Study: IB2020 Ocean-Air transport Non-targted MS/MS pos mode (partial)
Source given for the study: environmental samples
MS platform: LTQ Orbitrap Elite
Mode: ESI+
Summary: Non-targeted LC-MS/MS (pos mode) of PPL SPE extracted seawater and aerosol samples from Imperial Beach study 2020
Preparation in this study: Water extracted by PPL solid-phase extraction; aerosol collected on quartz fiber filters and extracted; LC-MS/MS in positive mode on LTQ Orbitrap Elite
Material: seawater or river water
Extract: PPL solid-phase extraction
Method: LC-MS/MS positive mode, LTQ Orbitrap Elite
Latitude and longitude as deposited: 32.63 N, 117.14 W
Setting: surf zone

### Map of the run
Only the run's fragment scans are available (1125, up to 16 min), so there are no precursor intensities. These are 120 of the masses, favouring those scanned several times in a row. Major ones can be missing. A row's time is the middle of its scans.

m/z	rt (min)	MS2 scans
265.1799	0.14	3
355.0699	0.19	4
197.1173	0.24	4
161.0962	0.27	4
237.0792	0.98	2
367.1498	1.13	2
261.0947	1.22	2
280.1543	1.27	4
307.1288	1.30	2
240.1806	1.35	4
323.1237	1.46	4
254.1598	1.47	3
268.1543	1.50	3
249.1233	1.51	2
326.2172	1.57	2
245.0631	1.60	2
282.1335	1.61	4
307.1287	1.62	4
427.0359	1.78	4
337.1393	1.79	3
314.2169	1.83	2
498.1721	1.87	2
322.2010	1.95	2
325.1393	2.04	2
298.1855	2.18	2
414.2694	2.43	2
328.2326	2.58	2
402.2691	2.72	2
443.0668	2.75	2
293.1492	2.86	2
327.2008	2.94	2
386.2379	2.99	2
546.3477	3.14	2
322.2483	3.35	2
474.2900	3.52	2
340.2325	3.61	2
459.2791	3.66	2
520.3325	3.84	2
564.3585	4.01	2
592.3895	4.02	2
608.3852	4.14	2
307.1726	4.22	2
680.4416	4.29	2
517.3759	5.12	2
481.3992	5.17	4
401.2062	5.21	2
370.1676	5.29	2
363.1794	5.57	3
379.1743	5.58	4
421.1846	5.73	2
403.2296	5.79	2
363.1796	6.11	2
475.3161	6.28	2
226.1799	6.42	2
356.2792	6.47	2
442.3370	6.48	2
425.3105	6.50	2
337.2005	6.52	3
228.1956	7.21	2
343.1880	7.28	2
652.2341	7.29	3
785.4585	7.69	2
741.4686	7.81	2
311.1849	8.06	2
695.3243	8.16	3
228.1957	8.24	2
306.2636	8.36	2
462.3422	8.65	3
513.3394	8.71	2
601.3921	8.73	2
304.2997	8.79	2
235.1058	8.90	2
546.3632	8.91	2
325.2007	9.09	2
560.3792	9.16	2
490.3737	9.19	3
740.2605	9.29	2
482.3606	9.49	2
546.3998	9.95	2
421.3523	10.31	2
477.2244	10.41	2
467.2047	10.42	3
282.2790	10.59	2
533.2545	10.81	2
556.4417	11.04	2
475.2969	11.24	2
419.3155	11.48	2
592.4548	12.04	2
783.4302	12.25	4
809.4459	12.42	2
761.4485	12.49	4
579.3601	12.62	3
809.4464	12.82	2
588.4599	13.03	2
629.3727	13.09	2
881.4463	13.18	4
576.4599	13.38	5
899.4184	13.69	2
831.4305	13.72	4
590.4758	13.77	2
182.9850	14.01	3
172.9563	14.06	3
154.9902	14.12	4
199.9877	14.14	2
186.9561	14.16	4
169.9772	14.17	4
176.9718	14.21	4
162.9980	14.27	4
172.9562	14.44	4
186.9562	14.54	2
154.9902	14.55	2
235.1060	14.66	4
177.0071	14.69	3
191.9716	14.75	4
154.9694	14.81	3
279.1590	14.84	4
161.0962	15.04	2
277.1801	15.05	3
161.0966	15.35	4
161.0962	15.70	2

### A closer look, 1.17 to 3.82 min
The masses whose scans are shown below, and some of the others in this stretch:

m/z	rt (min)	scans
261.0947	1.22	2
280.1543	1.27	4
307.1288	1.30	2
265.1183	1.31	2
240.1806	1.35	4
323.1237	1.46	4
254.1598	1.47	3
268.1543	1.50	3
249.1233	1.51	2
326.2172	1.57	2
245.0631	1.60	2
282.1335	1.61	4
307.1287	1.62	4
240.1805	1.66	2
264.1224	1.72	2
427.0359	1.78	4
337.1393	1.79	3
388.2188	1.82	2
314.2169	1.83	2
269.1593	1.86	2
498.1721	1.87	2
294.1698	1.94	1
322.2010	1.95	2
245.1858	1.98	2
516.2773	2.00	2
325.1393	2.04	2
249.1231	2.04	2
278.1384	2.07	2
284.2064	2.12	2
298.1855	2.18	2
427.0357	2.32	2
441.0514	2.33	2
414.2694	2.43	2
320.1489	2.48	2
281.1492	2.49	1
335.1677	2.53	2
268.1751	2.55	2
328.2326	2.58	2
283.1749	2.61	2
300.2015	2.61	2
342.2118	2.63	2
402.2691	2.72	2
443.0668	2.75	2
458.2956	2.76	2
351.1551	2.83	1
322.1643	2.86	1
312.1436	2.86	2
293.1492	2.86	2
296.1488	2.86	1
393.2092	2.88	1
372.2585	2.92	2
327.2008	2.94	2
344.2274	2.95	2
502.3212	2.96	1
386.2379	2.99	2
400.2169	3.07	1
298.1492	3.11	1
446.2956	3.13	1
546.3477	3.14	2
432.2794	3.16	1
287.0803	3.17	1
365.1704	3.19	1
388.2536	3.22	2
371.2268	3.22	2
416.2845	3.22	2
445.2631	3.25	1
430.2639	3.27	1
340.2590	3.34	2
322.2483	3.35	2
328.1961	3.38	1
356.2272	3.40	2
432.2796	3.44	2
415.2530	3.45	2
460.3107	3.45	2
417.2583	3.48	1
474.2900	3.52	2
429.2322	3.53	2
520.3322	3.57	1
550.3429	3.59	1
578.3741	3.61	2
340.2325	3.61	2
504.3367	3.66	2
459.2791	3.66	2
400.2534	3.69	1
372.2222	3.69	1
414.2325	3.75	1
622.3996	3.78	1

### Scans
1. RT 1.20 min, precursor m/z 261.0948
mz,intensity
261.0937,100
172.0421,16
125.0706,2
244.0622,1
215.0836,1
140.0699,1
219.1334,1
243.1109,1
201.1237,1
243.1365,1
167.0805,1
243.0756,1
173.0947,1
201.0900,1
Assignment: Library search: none. Formula: undetermined. By mass alone: 140.0699 C7H10NO2+, 125.0706 C6H9N2O+.

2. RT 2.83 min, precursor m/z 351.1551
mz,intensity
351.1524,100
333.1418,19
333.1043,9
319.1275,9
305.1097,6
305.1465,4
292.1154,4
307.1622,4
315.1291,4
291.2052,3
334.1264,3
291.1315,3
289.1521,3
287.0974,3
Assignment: Ion formula probably C17H23N2O6+.

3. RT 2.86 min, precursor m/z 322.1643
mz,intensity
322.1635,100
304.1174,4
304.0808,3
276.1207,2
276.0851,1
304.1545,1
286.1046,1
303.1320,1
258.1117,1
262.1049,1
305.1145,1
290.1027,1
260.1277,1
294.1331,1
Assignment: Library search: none. Formula: undetermined. Precursor loses C2H4 to 294.1331, C2H6O to 276.1207.

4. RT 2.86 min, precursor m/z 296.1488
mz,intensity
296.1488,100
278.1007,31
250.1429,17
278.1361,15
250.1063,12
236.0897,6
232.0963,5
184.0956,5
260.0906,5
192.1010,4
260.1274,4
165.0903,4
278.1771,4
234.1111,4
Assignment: C15H22NO5+; most likely C15H21NO5 as [M+H]+. No structure assigned.

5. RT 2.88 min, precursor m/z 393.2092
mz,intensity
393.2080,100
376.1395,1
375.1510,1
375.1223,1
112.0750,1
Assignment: Ion formula probably C16H34NaO9+. This ion alone may not settle the call.

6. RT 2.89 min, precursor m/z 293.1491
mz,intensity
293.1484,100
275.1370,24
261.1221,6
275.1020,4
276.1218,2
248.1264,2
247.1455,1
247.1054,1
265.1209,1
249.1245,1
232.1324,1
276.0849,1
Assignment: Tentatively Epiderstatin, CC1CC(C)C(O)=NC1=CC(=O)CC1CC(=O)N=C(O)C1 (C15H20N2O4, [M+H]+).
Annotated peaks:
  293.1484 C15H21N2O4+ (precursor)
  276.1218 C15H18NO4+ loss of NH3
  275.1370 C15H19N2O3+ loss of H2O
  261.1221 C14H17N2O3+ loss of CH4O
  248.1264 C14H18NO3+ loss of CH3NO
Ranked candidates for C15H20N2O4 [M+H]+:
  Epiderstatin, CC1CC(C)C(O)=NC1=CC(=O)CC1CC(=O)N=C(O)C1 (57%)
  CC1(C)CC(=N)C(=C(O)CC2CC(=O)NC(=O)C2)C(=O)C1 (3%)
  none of these (40%)

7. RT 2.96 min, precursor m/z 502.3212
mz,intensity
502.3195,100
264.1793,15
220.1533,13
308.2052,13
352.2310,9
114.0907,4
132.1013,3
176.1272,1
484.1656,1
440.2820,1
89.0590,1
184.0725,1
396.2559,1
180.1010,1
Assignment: Ion formula probably C22H48NO11+.
Annotated peaks:
  502.3195 C22H48NO11+ (precursor)
  440.2820 C20H42NO9+ loss of C2H6O2
  352.2310 C16H34NO7+
  308.2052 C14H30NO6+
  264.1793 C12H26NO5+
  220.1533 C10H22NO4+
  176.1272 C8H18NO3+
  132.1013 C6H14NO2+
  114.0907 C6H12NO+
  89.0590 C4H9O2+
Ranked candidates for C22H47NO11 [M+H]+:
  OCCOCCOCCOCCNCCOCCOCCOCCOCCOCCOCCO (9%)
  OCCOCCOCCOCCOCCNCCOCCOCCOCCOCCOCCO (7%)
  OCCOCCOCCOCCOCCN(CCO)CCOCCOCCOCCOCCO (in silico) (3%)
  OCCOCCOCCOCCN(CCOCCOCCO)CCOCCOCCOCCO (in silico) (3%)
  none of these (78%)

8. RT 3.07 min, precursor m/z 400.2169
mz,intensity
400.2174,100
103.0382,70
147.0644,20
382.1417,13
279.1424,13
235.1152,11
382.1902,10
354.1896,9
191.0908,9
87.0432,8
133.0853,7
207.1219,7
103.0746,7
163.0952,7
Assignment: C16H34NO10+; most likely C16H30O10 as [M+NH4]+. No structure assigned. Class: Carboxylic acids and derivatives.
Annotated peaks:
  400.2174 C16H34NO10+ (precursor)
  279.1424 C12H23O7+
  207.1219 C9H19O5+
  191.0908 C8H15O5+
  163.0952 C7H15O4+
  147.0644 C6H11O4+
  133.0853 C6H13O3+
  103.0746 C5H11O2+
  103.0382 C4H7O3+
  87.0432 C4H7O2+

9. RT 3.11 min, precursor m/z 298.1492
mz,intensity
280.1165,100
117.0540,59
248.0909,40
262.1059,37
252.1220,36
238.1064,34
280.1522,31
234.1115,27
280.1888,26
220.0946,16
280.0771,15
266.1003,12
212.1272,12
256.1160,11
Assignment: Ion formula probably C11H24NO8+.

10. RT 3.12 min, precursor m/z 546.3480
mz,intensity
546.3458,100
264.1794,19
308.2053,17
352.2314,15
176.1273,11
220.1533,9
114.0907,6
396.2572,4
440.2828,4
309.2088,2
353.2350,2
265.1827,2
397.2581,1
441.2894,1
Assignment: C24H52NO12+; most likely C24H51NO12 as [M+H]+. No structure assigned.
Annotated peaks:
  546.3458 C24H52NO12+ (precursor)
  440.2828 C20H42NO9+
  396.2572 C18H38NO8+
  352.2314 C16H34NO7+
  308.2053 C14H30NO6+
  264.1794 C12H26NO5+
  220.1533 C10H22NO4+
  176.1273 C8H18NO3+
  114.0907 C6H12NO+
Ranked candidates for C24H51NO12 [M+H]+:
  OCCOCCOCCOCCOCCOCCNCCOCCOCCOCCOCCOCCO (10%)
  OCCOCCOCCOCCNCCOCCOCCOCCOCCOCCOCCOCCO (8%)
  OCCOCCOCCOCCOCCNCCOCCOCCOCCOCCOCCOCCO (5%)
  none of these (77%)

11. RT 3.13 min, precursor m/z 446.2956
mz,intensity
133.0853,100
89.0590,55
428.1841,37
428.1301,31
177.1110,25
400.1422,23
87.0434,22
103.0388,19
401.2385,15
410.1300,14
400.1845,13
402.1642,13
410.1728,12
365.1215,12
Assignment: C19H44NO10+; most likely C19H40O10 as [M+NH4]+. No structure assigned.
Annotated peaks:
  177.1110 C8H17O4+
  133.0853 C6H13O3+
  103.0388 C4H7O3+
  89.0590 C4H9O2+
  87.0434 C4H7O2+
Ranked candidates for C19H40O10 [M+NH4]+:
  nonaethylene glycol monomethyl ether, COCCOCCOCCOCCOCCOCCOCCOCCOCCO (17%)
  OCCOCCOCCOCCCOCCOCCOCCOCCOCCO (in silico) (5%)
  OCCOCCOCCCOCCOCCOCCOCCOCCOCCO (in silico) (5%)
  none of these (73%)

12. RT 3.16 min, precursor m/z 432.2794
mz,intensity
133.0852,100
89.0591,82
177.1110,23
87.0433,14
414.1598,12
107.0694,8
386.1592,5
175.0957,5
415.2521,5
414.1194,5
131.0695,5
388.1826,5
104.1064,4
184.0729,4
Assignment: Likely Nonaethylene glycol, OCCOCCOCCOCCOCCOCCOCCOCCOCCO (C18H38O10, [M+NH4]+). Class: Organooxygen compounds.
Annotated peaks:
  415.2521 C18H39O10+ loss of NH3
  177.1110 C8H17O4+
  175.0957 C8H15O4+
  133.0852 C6H13O3+
  131.0695 C6H11O3+
  107.0694 C4H11O3+
  89.0591 C4H9O2+
  87.0433 C4H7O2+
Ranked candidates for C18H38O10 [M+NH4]+:
  Nonaethylene glycol, OCCOCCOCCOCCOCCOCCOCCOCCOCCO (83%)
  none of these (17%)

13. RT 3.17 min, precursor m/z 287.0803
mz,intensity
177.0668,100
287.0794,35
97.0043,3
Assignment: Likely CCC1(COP(C)(=O)OC)COP(C)(=O)OC1 (C9H20O6P2, [M+H]+). Class: Organooxygen compounds.
Annotated peaks:
  287.0794 C9H21O6P2+ (precursor)
  177.0668 C7H14O3P+
Ranked candidates for C9H20O6P2 [M+H]+:
  CCC1(COP(C)(=O)OC)COP(C)(=O)OC1 (77%)
  none of these (23%)

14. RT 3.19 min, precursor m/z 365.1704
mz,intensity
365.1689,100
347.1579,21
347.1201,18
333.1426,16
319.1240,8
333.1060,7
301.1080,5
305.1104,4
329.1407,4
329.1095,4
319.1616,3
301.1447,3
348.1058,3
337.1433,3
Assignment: The ion is C18H25N2O6+. A better scan would help confirm this.

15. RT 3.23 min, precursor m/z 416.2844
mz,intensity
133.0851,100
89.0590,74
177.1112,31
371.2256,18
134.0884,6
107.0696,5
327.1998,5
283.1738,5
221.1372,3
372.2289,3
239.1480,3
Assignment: C18H42NO9+; most likely C18H38O9 as [M+NH4]+. No structure assigned. Class: Organooxygen compounds.
Annotated peaks:
  371.2256 C16H35O9+ loss of C2H7N
  327.1998 C14H31O8+ loss of C4H11NO
  283.1738 C12H27O7+
  177.1112 C8H17O4+
  133.0851 C6H13O3+
  107.0696 C4H11O3+
  89.0590 C4H9O2+
Ranked candidates for C18H38O9 [M+NH4]+:
  3,6,9,12,15,18,21,24-octaoxahexacosan-1-ol, CCOCCOCCOCCOCCOCCOCCOCCOCCO (41%)
  none of these (59%)

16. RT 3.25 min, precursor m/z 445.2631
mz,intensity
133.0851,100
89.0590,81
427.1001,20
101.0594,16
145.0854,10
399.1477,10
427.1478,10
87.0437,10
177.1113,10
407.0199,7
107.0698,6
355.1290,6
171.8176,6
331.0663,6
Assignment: C19H41O11+; most likely C19H40O11 as [M+H]+. No structure assigned. Class: Glycerolipids. A better scan would help confirm this.
Annotated peaks:
  177.1113 C8H17O4+
  145.0854 C7H13O3+
  133.0851 C6H13O3+
  107.0698 C4H11O3+
  101.0594 C5H9O2+
  89.0590 C4H9O2+
  87.0437 C4H7O2+

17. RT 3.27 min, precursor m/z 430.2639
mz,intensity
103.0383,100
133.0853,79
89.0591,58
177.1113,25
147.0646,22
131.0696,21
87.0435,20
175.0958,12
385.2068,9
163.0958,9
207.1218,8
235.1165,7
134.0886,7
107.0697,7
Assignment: Tentatively CCOC(=O)COCCOCCOCCOCCOCCOCCOCCO (C18H36O10, [M+NH4]+). Class: Carboxylic acids and derivatives.
Annotated peaks:
  235.1165 C10H19O6+
  207.1218 C9H19O5+
  177.1113 C8H17O4+
  175.0958 C8H15O4+
  163.0958 C7H15O4+
  147.0646 C6H11O4+
  133.0853 C6H13O3+
  131.0696 C6H11O3+
  107.0697 C4H11O3+
  103.0383 C4H7O3+
  89.0591 C4H9O2+
  87.0435 C4H7O2+
Ranked candidates for C18H36O10 [M+NH4]+:
  CCOC(=O)COCCOCCOCCOCCOCCOCCOCCO (68%)
  COC(=O)CCOCCOCCOCCOCCOCCOCCOCCO (5%)
  none of these (27%)

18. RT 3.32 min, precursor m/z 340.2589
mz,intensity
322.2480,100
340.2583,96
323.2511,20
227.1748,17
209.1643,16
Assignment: Likely O=C1CCCCCNC(=O)CCCCCNC(=O)CCCCCN1 (C18H33N3O3, [M+H]+). Class: Lactams.
Annotated peaks:
  340.2583 C18H34N3O3+ (precursor)
  322.2480 C18H32N3O2+ loss of H2O
  227.1748 C12H23N2O2+
  209.1643 C12H21N2O+
Ranked candidates for C18H33N3O3 [M+H]+:
  O=C1CCCCCNC(=O)CCCCCNC(=O)CCCCCN1 (75%)
  none of these (25%)

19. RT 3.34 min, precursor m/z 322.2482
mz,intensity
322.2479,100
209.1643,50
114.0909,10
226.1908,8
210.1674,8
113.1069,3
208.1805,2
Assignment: Appears at about the same time as scan 18, and together they fit one molecule, C18H33N3O3, as [M+H]+ there and [M+H-H2O]+ here. The ion is then C18H32N3O2+.
Annotated peaks:
  322.2479 C18H32N3O2+ (precursor)
  226.1908 C12H24N3O+ loss of C6H8O
  209.1643 C12H21N2O+
  114.0909 C6H12NO+
  113.1069 C6H13N2+

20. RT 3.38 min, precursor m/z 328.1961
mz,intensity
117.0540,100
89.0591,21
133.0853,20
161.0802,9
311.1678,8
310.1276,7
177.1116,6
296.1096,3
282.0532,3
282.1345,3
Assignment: Likely COC(=O)COCCOCCOCCOCCOCCO (C13H26O8, [M+NH4]+). Class: Carboxylic acids and derivatives.
Annotated peaks:
  311.1678 C13H27O8+ loss of NH3
  177.1116 C8H17O4+
  161.0802 C7H13O4+
  133.0853 C6H13O3+
  117.0540 C5H9O3+
  89.0591 C4H9O2+
Ranked candidates for C13H26O8 [M+NH4]+:
  COC(=O)COCCOCCOCCOCCOCCO (72%)
  none of these (28%)

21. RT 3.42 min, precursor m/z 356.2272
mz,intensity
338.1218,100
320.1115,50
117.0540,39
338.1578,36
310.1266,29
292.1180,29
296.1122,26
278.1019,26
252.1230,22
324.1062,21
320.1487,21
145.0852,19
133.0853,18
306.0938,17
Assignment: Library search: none. Formula: undetermined. By mass alone: 145.0852 C7H13O3+, 133.0853 C6H13O3+, 117.0540 C5H9O3+. Often a marker: 133.0853 (polyethylene glycol unit); isomers are possible.

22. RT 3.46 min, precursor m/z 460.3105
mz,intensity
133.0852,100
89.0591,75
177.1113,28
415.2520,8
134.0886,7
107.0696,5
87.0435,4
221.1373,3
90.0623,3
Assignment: Tentatively PEG-10EO, CCOCCOCCOCCOCCOCCOCCOCCOCCOCCO (C20H42O10, [M+NH4]+). Class: Organooxygen compounds.
Annotated peaks:
  415.2520 C18H39O10+ loss of C2H7N
  177.1113 C8H17O4+
  133.0852 C6H13O3+
  107.0696 C4H11O3+
  89.0591 C4H9O2+
Ranked candidates for C20H42O10 [M+NH4]+:
  PEG-10EO, CCOCCOCCOCCOCCOCCOCCOCCOCCOCCO (55%)
  none of these (45%)

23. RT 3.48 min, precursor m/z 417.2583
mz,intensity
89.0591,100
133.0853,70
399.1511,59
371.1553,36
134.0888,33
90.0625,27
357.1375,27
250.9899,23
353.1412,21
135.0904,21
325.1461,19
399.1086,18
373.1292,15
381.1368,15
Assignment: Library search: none. Formula: undetermined. By mass alone: 133.0853 C6H13O3+, 89.0591 C4H9O2+. Often a marker: 133.0853 (polyethylene glycol unit), 89.0591 (polyethylene glycol unit); isomers are possible.

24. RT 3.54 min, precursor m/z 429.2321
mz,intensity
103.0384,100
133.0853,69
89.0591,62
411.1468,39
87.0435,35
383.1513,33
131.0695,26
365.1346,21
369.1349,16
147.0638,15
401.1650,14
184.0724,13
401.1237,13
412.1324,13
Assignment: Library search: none. Formula: undetermined. By mass alone: 133.0853 C6H13O3+, 131.0695 C6H11O3+, 103.0384 C4H7O3+, 89.0591 C4H9O2+, 87.0435 C4H7O2+. Often a marker: 133.0853 (polyethylene glycol unit), 89.0591 (polyethylene glycol unit); isomers are possible.

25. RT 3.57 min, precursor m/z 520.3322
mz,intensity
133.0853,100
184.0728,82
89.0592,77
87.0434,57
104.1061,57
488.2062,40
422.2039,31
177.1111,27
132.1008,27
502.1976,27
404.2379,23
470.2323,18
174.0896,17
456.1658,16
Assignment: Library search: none. Formula: undetermined. By mass alone: 133.0853 C6H13O3+, 104.1061 C5H14NO+, 89.0592 C4H9O2+, 87.0434 C4H7O2+. Often a marker: 133.0853 (polyethylene glycol unit), 104.1061 (choline), 89.0592 (polyethylene glycol unit); isomers are possible.

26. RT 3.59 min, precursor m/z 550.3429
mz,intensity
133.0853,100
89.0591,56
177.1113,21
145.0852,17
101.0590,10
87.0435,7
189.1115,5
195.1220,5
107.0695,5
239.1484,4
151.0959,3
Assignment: [M+NH4]+ of C23H48O13; a weak lead is OCCOCCOCCOCC(COCCOCCO)(COCCOCCO)COCCOCCO or something close to it.
Annotated peaks:
  195.1220 C8H19O5+
  189.1115 C9H17O4+
  177.1113 C8H17O4+
  145.0852 C7H13O3+
  133.0853 C6H13O3+
  107.0695 C4H11O3+
  101.0590 C5H9O2+
  89.0591 C4H9O2+
  87.0435 C4H7O2+

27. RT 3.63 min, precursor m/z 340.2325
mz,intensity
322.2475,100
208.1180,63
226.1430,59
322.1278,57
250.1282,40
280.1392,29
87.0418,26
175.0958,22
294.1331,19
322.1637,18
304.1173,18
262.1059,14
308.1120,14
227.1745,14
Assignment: Ion formula probably C15H34NO7+. A better scan would help confirm this.

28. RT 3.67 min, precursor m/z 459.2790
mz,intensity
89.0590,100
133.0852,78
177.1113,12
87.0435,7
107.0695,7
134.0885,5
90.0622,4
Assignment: Likely decaethylene glycol, OCCOCCOCCOCCOCCOCCOCCOCCOCCOCCO (C20H42O11, [M+H]+). Class: Organooxygen compounds.
Annotated peaks:
  177.1113 C8H17O4+
  133.0852 C6H13O3+
  107.0695 C4H11O3+
  89.0590 C4H9O2+
  87.0435 C4H7O2+
Ranked candidates for C20H42O11 [M+H]+:
  decaethylene glycol, OCCOCCOCCOCCOCCOCCOCCOCCOCCOCCO (70%)
  none of these (30%)

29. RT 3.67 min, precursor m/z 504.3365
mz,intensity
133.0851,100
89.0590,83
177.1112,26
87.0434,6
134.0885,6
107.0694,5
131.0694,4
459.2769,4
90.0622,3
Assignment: Tentatively CCOCCOCCOCCOCCOCCOCCOCCOCCOCCOCCO (C22H46O11, [M+NH4]+). Class: Organooxygen compounds.
Annotated peaks:
  177.1112 C8H17O4+
  133.0851 C6H13O3+
  107.0694 C4H11O3+
  89.0590 C4H9O2+
  87.0434 C4H7O2+
Ranked candidates for C22H46O11 [M+NH4]+:
  CCOCCOCCOCCOCCOCCOCCOCCOCCOCCOCCO (64%)
  OCCOCCOCCOCCOCCCCOCCOCCOCCOCCOCCO (3%)
  none of these (33%)

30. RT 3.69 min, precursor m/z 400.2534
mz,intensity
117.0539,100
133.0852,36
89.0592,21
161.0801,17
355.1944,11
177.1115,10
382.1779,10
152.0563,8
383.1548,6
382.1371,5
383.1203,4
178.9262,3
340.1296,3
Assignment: C17H38NO9+; most likely C17H34O9 as [M+NH4]+. No structure assigned. Class: Carboxylic acids and derivatives.
Annotated peaks:
  355.1944 C15H31O9+ loss of C2H7N
  177.1115 C8H17O4+
  161.0801 C7H13O4+
  133.0852 C6H13O3+
  117.0539 C5H9O3+
  89.0592 C4H9O2+
Ranked candidates for C17H34O9 [M+NH4]+:
  CCOCCOCCOCCOCCOCCOCCOCC(=O)OC (50%)
  CCOC(=O)CCOCCOCCOCCOCCOCCOCCO (14%)
  none of these (36%)

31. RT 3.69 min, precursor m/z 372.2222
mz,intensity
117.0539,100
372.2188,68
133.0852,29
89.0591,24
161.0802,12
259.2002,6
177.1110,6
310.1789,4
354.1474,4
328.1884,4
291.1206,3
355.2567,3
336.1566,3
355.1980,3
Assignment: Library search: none. Tentative formulas, best first: C15H34NO9+ 0.83. Assuming C15H34NO9+: fragment formulas: 177.1110 C8H17O4+, 161.0802 C7H13O4+, 133.0852 C6H13O3+, 117.0539 C5H9O3+, 89.0591 C4H9O2+.

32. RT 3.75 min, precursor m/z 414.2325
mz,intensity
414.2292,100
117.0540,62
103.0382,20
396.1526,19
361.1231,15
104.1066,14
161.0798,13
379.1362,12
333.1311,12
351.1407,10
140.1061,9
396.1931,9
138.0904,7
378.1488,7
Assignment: The ion is C17H36NO10+. Class: Carboxylic acids and derivatives. A better scan would help confirm this.
Annotated peaks:
  414.2292 C17H36NO10+ (precursor)
  161.0798 C7H13O4+
  117.0540 C5H9O3+
  103.0382 C4H7O3+

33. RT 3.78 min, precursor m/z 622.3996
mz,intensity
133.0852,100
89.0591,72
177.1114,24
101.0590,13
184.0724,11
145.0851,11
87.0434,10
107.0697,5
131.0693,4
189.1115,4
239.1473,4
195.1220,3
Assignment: C27H60NO14+; most likely C27H56O14 as [M+NH4]+. No structure assigned. Class: Organooxygen compounds.
Annotated peaks:
  189.1115 C9H17O4+
  177.1114 C8H17O4+
  145.0851 C7H13O3+
  133.0852 C6H13O3+
  131.0693 C6H11O3+
  107.0697 C4H11O3+
  101.0590 C5H9O2+
  89.0591 C4H9O2+
  87.0434 C4H7O2+
Ranked candidates for C27H56O14 [M+NH4]+:
  COCCOCCOCCOCCOCCOCCOCCOCCOCCOCCOCCOCCOCCO (24%)
  OCCOCCOCCOCCOCCOCCOCCCOCCOCCOCCOCCOCCOCCO (in silico) (4%)
  CC(COCCOCCOCCOCCOCCOCCO)OCCOCCOCCOCCOCCOCCO (in silico) (3%)
  CC(O)COCCOCCOCCOCCOCCOCCOCCOCCOCCOCCOCCOCCO (in silico) (3%)
  none of these (66%)

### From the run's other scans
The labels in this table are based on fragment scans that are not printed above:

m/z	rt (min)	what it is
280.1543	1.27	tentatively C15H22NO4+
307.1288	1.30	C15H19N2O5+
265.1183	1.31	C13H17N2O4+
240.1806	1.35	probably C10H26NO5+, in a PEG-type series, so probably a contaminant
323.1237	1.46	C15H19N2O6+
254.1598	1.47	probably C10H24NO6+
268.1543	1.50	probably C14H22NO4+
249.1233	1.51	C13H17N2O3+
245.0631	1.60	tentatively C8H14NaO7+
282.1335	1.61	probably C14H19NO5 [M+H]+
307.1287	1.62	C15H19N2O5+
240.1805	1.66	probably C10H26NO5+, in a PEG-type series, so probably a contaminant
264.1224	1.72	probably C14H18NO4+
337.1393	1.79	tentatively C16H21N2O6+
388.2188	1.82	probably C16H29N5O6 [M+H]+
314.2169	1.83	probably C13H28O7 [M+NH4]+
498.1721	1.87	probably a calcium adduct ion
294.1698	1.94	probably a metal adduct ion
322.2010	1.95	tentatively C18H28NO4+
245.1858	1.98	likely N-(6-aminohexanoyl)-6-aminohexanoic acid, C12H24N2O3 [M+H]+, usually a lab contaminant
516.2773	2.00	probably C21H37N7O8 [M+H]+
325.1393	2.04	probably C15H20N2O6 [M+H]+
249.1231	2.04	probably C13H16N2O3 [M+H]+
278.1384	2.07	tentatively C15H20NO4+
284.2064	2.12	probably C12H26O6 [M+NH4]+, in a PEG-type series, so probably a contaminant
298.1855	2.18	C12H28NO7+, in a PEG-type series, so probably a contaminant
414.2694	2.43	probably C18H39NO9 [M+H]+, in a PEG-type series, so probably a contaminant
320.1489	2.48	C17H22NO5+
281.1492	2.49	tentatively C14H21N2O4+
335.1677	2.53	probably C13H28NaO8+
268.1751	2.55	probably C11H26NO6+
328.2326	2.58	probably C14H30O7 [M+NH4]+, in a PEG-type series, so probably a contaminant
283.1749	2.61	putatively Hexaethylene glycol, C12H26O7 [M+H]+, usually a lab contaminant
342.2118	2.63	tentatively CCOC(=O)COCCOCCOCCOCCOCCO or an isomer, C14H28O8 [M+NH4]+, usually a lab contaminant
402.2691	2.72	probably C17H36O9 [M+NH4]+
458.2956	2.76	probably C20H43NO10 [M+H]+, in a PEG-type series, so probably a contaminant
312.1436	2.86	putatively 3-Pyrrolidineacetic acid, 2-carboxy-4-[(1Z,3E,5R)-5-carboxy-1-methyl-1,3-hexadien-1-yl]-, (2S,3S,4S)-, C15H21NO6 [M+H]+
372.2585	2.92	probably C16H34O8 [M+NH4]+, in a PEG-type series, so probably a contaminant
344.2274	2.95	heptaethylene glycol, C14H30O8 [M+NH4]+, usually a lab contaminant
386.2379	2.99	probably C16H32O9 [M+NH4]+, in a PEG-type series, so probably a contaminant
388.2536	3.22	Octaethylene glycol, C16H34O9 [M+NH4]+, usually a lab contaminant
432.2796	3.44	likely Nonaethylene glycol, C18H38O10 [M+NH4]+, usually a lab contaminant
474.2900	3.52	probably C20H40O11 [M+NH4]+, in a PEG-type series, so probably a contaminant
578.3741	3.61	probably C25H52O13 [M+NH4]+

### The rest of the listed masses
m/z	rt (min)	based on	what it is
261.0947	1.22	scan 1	unassigned
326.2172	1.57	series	probably an ethoxylated polymer, one of a series 44.026 Da apart in neutral mass
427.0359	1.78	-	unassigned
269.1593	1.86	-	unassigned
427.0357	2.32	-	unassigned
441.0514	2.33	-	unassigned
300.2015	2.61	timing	probably [M+NH4]+ of the molecule that gives 283.1749 (putatively Hexaethylene glycol), usually a lab contaminant
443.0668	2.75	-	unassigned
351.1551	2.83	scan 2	tentatively C17H23N2O6+
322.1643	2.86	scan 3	unassigned
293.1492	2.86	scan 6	tentatively Epiderstatin, C15H20N2O4 [M+H]+
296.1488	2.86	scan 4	probably C15H21NO5 [M+H]+
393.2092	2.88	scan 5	tentatively C16H34NaO9+
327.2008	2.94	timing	probably [M+H]+ of the molecule that gives 344.2274 (heptaethylene glycol), usually a lab contaminant
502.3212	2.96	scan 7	tentatively C22H48NO11+, in a PEG-type series, so probably a contaminant
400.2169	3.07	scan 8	probably C16H30O10 [M+NH4]+
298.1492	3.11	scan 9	tentatively C11H24NO8+
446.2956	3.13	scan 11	probably C19H40O10 [M+NH4]+
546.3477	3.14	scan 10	probably C24H51NO12 [M+H]+, in a PEG-type series, so probably a contaminant
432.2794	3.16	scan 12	likely Nonaethylene glycol, C18H38O10 [M+NH4]+, usually a lab contaminant
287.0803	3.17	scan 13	likely CCC1(COP(C)(=O)OC)COP(C)(=O)OC1, C9H20O6P2 [M+H]+, usually a lab contaminant
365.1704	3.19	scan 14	probably C18H25N2O6+
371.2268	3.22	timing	probably [M+H]+ of the molecule that gives 388.2536 (Octaethylene glycol), usually a lab contaminant
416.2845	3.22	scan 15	probably C18H38O9 [M+NH4]+, in a PEG-type series, so probably a contaminant
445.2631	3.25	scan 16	probably C19H40O11 [M+H]+
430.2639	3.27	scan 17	tentatively CCOC(=O)COCCOCCOCCOCCOCCOCCOCCO, C18H36O10 [M+NH4]+, usually a lab contaminant
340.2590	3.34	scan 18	likely O=C1CCCCCNC(=O)CCCCCNC(=O)CCCCCN1, C18H33N3O3 [M+H]+, usually a lab contaminant
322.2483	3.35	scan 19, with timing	probably [M+H-H2O]+ of the molecule that gives 340.2590 (likely O=C1CCCCCNC(=O)CCCCCNC(=O)CCCCCN1), usually a lab contaminant
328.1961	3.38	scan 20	likely COC(=O)COCCOCCOCCOCCOCCO, C13H26O8 [M+NH4]+, usually a lab contaminant
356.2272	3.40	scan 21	unassigned
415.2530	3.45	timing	probably [M+H]+ of the molecule that gives 432.2796 (likely Nonaethylene glycol), usually a lab contaminant
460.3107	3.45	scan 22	tentatively PEG-10EO, C20H42O10 [M+NH4]+, usually a lab contaminant
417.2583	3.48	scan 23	unassigned
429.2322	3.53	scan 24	unassigned
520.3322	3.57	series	probably an ethoxylated polymer, one of a series 44.026 Da apart in neutral mass
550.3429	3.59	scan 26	tentatively OCCOCCOCCOCC(COCCOCCO)(COCCOCCO)COCCOCCO or an isomer, C23H48O13 [M+NH4]+, usually a lab contaminant
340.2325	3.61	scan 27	tentatively C15H34NO7+
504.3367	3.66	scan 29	tentatively CCOCCOCCOCCOCCOCCOCCOCCOCCOCCOCCO, C22H46O11 [M+NH4]+, usually a lab contaminant
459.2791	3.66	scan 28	likely decaethylene glycol, C20H42O11 [M+H]+, usually a lab contaminant
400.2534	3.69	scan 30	probably C17H34O9 [M+NH4]+
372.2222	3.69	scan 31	unassigned
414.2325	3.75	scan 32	probably C17H36NO10+
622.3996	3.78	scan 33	probably C27H56O14 [M+NH4]+

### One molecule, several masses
- At 2.61 min, 2 masses probably come from one molecule, putatively Hexaethylene glycol (C12H26O7), usually a lab contaminant: 283.1749 [M+H]+ and 300.2015 [M+NH4]+.
- At 2.95 min, 2 masses probably come from one molecule, heptaethylene glycol (C14H30O8), usually a lab contaminant: 344.2274 [M+NH4]+ and 327.2008 [M+H]+.
- At 3.22 min, 2 masses probably come from one molecule, Octaethylene glycol (C16H34O9), usually a lab contaminant: 388.2536 [M+NH4]+ and 371.2268 [M+H]+.
- At 3.34 min, 2 masses probably come from one molecule, likely O=C1CCCCCNC(=O)CCCCCNC(=O)CCCCCN1 (C18H33N3O3), usually a lab contaminant: 340.2590 [M+H]+ and 322.2483 [M+H-H2O]+.
- At 3.44 min, 2 masses probably come from one molecule, likely Nonaethylene glycol (C18H38O10), usually a lab contaminant: 432.2796 [M+NH4]+ and 415.2530 [M+H]+.